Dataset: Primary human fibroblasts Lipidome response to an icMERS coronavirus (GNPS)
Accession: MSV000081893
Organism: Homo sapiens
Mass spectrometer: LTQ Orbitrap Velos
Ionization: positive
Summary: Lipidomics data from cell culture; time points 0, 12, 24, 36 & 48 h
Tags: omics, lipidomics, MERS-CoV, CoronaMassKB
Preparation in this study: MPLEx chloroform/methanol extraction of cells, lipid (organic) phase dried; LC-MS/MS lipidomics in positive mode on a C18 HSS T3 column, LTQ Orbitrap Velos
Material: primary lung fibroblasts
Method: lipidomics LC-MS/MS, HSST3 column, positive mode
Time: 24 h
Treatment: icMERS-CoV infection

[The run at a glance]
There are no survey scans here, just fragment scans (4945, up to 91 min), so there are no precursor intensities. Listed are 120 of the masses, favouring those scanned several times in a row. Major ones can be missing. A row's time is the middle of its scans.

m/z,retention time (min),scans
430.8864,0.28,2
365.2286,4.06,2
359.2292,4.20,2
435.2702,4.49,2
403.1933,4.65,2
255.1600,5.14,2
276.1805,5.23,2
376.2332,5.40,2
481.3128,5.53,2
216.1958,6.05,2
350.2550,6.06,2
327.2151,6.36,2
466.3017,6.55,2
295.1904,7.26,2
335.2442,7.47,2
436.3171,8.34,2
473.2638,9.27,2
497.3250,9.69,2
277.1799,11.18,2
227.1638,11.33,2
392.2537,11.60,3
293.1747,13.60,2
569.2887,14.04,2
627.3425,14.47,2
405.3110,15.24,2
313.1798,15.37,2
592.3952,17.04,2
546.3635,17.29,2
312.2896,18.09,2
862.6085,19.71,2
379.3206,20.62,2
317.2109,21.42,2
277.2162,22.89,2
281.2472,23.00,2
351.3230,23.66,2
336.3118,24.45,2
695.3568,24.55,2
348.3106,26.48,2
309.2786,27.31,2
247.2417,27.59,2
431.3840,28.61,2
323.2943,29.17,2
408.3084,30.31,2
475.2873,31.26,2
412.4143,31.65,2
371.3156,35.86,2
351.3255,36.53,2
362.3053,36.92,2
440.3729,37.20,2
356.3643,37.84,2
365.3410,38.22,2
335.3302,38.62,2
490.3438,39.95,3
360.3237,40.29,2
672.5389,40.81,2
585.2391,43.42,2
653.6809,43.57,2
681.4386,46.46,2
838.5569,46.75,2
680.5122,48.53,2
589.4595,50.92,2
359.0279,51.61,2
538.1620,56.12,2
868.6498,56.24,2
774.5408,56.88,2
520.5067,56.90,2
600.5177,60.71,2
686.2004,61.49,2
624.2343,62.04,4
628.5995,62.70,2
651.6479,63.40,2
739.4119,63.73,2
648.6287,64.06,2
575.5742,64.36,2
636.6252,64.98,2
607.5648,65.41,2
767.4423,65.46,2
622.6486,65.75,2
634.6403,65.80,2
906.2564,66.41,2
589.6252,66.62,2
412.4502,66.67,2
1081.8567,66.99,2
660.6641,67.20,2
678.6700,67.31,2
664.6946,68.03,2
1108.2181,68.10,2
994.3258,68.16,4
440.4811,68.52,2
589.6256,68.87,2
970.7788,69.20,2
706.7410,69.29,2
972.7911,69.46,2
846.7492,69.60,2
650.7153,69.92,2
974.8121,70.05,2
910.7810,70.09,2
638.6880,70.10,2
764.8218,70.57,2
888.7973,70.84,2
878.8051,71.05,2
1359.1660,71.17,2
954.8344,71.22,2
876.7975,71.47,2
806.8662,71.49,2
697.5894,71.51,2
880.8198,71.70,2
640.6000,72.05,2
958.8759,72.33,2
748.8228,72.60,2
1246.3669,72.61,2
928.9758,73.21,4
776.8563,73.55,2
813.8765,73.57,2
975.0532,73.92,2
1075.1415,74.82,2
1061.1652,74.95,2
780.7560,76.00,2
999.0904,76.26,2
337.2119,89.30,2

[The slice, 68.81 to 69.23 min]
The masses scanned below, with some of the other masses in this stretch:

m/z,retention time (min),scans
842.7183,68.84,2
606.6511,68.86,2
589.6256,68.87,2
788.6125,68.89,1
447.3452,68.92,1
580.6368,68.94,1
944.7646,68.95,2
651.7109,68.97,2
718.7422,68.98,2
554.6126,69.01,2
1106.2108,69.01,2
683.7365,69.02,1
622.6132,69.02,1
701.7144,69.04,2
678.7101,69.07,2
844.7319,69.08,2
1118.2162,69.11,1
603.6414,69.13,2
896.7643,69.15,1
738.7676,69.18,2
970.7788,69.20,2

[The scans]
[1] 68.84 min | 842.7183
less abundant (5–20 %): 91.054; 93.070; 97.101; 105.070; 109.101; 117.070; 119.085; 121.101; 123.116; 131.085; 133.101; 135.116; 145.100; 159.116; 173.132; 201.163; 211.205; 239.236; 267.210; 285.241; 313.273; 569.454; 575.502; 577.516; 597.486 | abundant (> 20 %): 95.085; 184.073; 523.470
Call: Assigned product ions: 569.454 C37H61O4+, 523.470 C33H63O4+, 313.273 C19H37O3+, 285.241 C17H33O3+, 109.101 C8H13+, 95.085 C7H11+. [M+NH4]+ of TG 50:5, C53H92O6 (rule-based lipid annotation). Only the total of carbons and double bonds is known.

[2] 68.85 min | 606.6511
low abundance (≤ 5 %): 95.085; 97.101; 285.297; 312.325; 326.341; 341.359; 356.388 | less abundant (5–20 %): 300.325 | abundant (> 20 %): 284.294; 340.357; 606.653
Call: Assigned product ions: 340.357 C22H46NO+, 284.294 C18H38NO+. Best ion formula, uncertain: C41H84NO+.
Possible structures for C41H83NO [M+H]+ (probability): CCCCCCCCCCCCCCCCCCCCCC(=O)NCCCCCCCCCCCCCCCCCCC (in silico), p=0.07; CCCCCCCCCCCCCCCCCCCCCCCNC(=O)CCCCCCCCCCCCCCCCC (in silico), p=0.05; something else, p=0.88

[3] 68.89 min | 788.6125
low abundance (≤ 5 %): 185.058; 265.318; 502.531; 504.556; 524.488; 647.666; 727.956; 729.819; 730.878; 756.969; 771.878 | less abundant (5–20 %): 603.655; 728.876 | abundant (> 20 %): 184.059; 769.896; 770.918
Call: Ion C44H87NO8P+, likely [M+H]+ of C44H86NO8P; structure open. A better scan would help confirm this.

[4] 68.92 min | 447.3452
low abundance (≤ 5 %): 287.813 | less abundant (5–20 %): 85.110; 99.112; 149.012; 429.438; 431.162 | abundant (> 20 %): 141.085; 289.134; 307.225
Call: Best ion formula, uncertain: C28H47O4+. Some main peaks are unassigned, so the spectrum may be mixed.

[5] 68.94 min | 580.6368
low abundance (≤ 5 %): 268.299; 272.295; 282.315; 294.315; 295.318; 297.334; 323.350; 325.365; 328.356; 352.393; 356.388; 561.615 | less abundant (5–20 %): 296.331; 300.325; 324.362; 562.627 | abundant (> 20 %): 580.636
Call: Mass differences fit H2O to 562.627. Assigned product ions: 562.627 C39H80N+, 324.362 C22H46N+, 300.325 C19H42NO+, 296.331 C20H42N+. Ion C39H82NO+, likely [M+H]+ of C39H81NO; structure open.

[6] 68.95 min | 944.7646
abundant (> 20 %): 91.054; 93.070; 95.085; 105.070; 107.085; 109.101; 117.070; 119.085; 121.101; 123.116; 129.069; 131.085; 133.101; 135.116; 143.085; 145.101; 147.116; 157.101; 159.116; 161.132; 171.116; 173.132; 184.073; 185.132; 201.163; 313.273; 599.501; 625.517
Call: Fragment formulas: 625.517 C41H69O4+, 131.085 C10H11+, 95.085 C7H11+, 91.054 C7H7+. [M+NH4]+ of TG 58:10, C61H98O6 (rule-based lipid annotation). Sum composition; the individual chains are not resolved.

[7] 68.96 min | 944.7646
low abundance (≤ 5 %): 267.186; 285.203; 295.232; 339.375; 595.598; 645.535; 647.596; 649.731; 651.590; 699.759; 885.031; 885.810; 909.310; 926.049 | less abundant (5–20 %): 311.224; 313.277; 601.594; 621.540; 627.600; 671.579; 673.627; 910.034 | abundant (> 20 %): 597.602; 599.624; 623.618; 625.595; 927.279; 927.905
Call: Fragment formulas: 671.579 C47H75O2+, 625.595 C43H77O2+, 601.594 C41H77O2+. Best ion formula, uncertain: C61H102NO6+.

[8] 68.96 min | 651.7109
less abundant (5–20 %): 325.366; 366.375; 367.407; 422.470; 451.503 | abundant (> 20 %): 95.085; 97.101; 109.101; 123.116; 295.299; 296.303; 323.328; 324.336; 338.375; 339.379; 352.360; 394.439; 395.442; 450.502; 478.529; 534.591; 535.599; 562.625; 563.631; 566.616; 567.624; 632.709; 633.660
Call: By mass alone: 109.101 C8H13+, 97.101 C7H13+, 95.085 C7H11+.

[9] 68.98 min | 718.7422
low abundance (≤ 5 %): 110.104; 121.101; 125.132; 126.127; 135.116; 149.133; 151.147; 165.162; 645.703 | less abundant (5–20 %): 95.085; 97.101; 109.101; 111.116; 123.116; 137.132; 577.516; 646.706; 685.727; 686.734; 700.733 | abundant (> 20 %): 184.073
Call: By mass alone: 123.116 C9H15+, 111.116 C8H15+, 109.101 C8H13+, 97.101 C7H13+, 95.085 C7H11+.

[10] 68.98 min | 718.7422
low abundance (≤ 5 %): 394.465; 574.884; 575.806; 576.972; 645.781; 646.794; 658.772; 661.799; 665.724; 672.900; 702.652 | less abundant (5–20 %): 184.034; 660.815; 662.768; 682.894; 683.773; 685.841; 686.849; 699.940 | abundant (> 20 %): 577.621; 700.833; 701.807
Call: Best ion formula, uncertain: C48H96NO2+. A better scan would help confirm this. Some main peaks are unassigned, so the spectrum may be mixed.

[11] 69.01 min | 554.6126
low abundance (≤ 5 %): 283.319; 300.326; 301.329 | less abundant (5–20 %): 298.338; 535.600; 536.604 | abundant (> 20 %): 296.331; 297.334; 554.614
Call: Reads as inorganic or metal-containing ion. A better scan would help confirm this.

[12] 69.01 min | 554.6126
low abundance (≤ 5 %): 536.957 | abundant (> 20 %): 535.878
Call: Reads as inorganic or metal-containing ion. A better scan would help confirm this.

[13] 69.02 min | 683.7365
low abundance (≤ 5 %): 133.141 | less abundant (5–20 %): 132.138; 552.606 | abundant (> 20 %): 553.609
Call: Reads as inorganic or metal-containing ion. A better scan would help confirm this.

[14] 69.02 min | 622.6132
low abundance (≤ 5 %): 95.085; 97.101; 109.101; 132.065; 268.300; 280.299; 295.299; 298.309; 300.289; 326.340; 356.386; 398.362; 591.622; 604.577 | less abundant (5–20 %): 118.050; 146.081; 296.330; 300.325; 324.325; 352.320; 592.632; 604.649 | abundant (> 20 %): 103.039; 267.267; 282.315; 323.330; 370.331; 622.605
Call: By mass alone: 146.081 C6H12NO3+, 118.050 C4H8NO3+, 103.039 C4H7O3+. Candidate ion formulas, none certain: C40H80NO3+ 0.35.

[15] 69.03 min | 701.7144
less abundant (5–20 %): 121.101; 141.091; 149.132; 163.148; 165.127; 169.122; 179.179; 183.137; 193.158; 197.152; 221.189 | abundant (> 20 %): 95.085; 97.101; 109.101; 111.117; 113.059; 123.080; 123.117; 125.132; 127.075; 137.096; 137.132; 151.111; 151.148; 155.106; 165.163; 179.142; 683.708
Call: Mass differences fit H2O to 683.708. Candidate ion formulas, none certain: C48H93O2+ 0.84. If C48H93O2+: assigned product ions: 123.117 C9H15+, 109.101 C8H13+.

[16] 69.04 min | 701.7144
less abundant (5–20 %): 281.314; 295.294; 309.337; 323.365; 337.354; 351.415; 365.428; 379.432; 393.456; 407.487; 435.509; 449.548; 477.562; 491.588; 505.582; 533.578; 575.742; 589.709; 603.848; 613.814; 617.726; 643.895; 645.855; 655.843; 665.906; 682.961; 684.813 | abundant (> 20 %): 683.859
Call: Best ion formula, uncertain: C48H93O2+. This ion alone may not settle the call.

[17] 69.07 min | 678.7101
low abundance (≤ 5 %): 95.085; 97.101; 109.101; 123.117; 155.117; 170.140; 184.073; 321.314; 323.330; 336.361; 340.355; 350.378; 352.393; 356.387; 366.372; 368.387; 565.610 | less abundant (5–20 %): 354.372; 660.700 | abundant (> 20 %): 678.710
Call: Fragments: 660.700 C45H90NO+, 368.387 C24H50NO+, 366.372 C24H48NO+, 356.387 C23H50NO+, 354.372 C23H48NO+, 323.330 C22H43O+. Ion formula C45H92NO2+; adduct and structure open.

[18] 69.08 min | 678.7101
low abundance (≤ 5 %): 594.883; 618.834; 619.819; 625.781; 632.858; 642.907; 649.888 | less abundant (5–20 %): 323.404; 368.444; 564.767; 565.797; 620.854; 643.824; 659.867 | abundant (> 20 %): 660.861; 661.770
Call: Ion formula C45H92NO2+; adduct and structure open. A better scan would help confirm this.

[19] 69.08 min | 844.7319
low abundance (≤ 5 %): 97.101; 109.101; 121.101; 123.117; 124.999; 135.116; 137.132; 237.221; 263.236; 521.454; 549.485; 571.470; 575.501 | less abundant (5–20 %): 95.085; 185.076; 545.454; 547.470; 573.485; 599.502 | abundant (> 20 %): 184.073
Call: Assigned ions: 599.502 C39H67O4+, 573.485 C37H65O4+, 547.470 C35H63O4+, 545.454 C35H61O4+, 109.101 C8H13+, 95.085 C7H11+. TG 50:4, C53H94O6, [M+NH4]+ (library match). Compound class: triacylglycerol.

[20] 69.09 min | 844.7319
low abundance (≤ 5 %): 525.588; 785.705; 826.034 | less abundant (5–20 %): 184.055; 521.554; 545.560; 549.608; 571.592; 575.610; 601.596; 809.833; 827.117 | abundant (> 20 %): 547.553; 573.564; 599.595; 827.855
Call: Ion formula C53H98NO6+; adduct and structure open. A better scan would help confirm this.

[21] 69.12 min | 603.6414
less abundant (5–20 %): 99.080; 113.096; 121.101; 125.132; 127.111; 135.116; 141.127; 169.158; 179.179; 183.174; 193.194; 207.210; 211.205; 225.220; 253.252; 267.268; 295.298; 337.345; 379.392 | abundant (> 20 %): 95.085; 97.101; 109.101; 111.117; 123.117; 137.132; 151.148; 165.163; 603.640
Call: Assigned ions: 123.117 C9H15+, 109.101 C8H13+, 97.101 C7H13+, 95.085 C7H11+. Best ion formula, uncertain: C42H83O+.

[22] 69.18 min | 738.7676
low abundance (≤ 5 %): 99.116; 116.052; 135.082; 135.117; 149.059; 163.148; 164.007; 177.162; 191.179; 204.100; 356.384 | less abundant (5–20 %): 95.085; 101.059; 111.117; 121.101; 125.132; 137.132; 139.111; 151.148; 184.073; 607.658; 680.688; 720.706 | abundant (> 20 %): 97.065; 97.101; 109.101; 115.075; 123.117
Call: By mass alone: 123.117 C9H15+, 111.117 C8H15+, 109.101 C8H13+, 97.101 C7H13+, 95.085 C7H11+. Candidate ion formulas, none certain: C48H100NO3+ 0.40.

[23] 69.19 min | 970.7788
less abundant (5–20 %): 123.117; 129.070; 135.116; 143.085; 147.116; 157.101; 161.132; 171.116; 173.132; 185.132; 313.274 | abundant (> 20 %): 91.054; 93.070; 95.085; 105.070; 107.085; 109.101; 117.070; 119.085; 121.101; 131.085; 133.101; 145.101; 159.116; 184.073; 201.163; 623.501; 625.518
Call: Fragment formulas: 625.518 C41H69O4+, 131.085 C10H11+, 95.085 C7H11+, 91.054 C7H7+. triacylglycerol; TG 60:11; C63H100O6; [M+NH4]+. Sum composition; the individual chains are not resolved.

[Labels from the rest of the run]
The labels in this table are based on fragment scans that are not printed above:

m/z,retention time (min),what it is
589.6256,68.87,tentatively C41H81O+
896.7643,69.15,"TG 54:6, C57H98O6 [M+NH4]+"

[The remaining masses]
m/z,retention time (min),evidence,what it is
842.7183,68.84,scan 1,"TG 50:5, C53H92O6 [M+NH4]+"
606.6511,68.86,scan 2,tentatively C41H84NO+
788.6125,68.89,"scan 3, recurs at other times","probably C44H86NO8P [M+H]+ (perhaps background, or a peak's tail)"
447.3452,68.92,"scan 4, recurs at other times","tentatively C28H47O4+ (the spectrum may be mixed) (perhaps background, or a peak's tail)"
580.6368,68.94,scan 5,probably C39H81NO [M+H]+
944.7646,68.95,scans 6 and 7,"TG 58:10, C61H98O6 [M+NH4]+"
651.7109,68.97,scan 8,no label
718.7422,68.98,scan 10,tentatively C48H96NO2+ (the spectrum may be mixed)
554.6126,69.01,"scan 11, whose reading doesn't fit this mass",no label
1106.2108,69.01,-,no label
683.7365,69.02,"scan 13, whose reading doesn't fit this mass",no label
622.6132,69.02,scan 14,no label
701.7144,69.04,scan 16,tentatively C48H93O2+
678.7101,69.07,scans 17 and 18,C45H92NO2+
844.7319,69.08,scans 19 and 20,"putatively TG 50:4, C53H94O6 [M+NH4]+"
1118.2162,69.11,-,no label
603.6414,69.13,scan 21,tentatively C42H83O+
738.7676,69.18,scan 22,no label
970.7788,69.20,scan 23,"TG 60:11, C63H100O6 [M+NH4]+"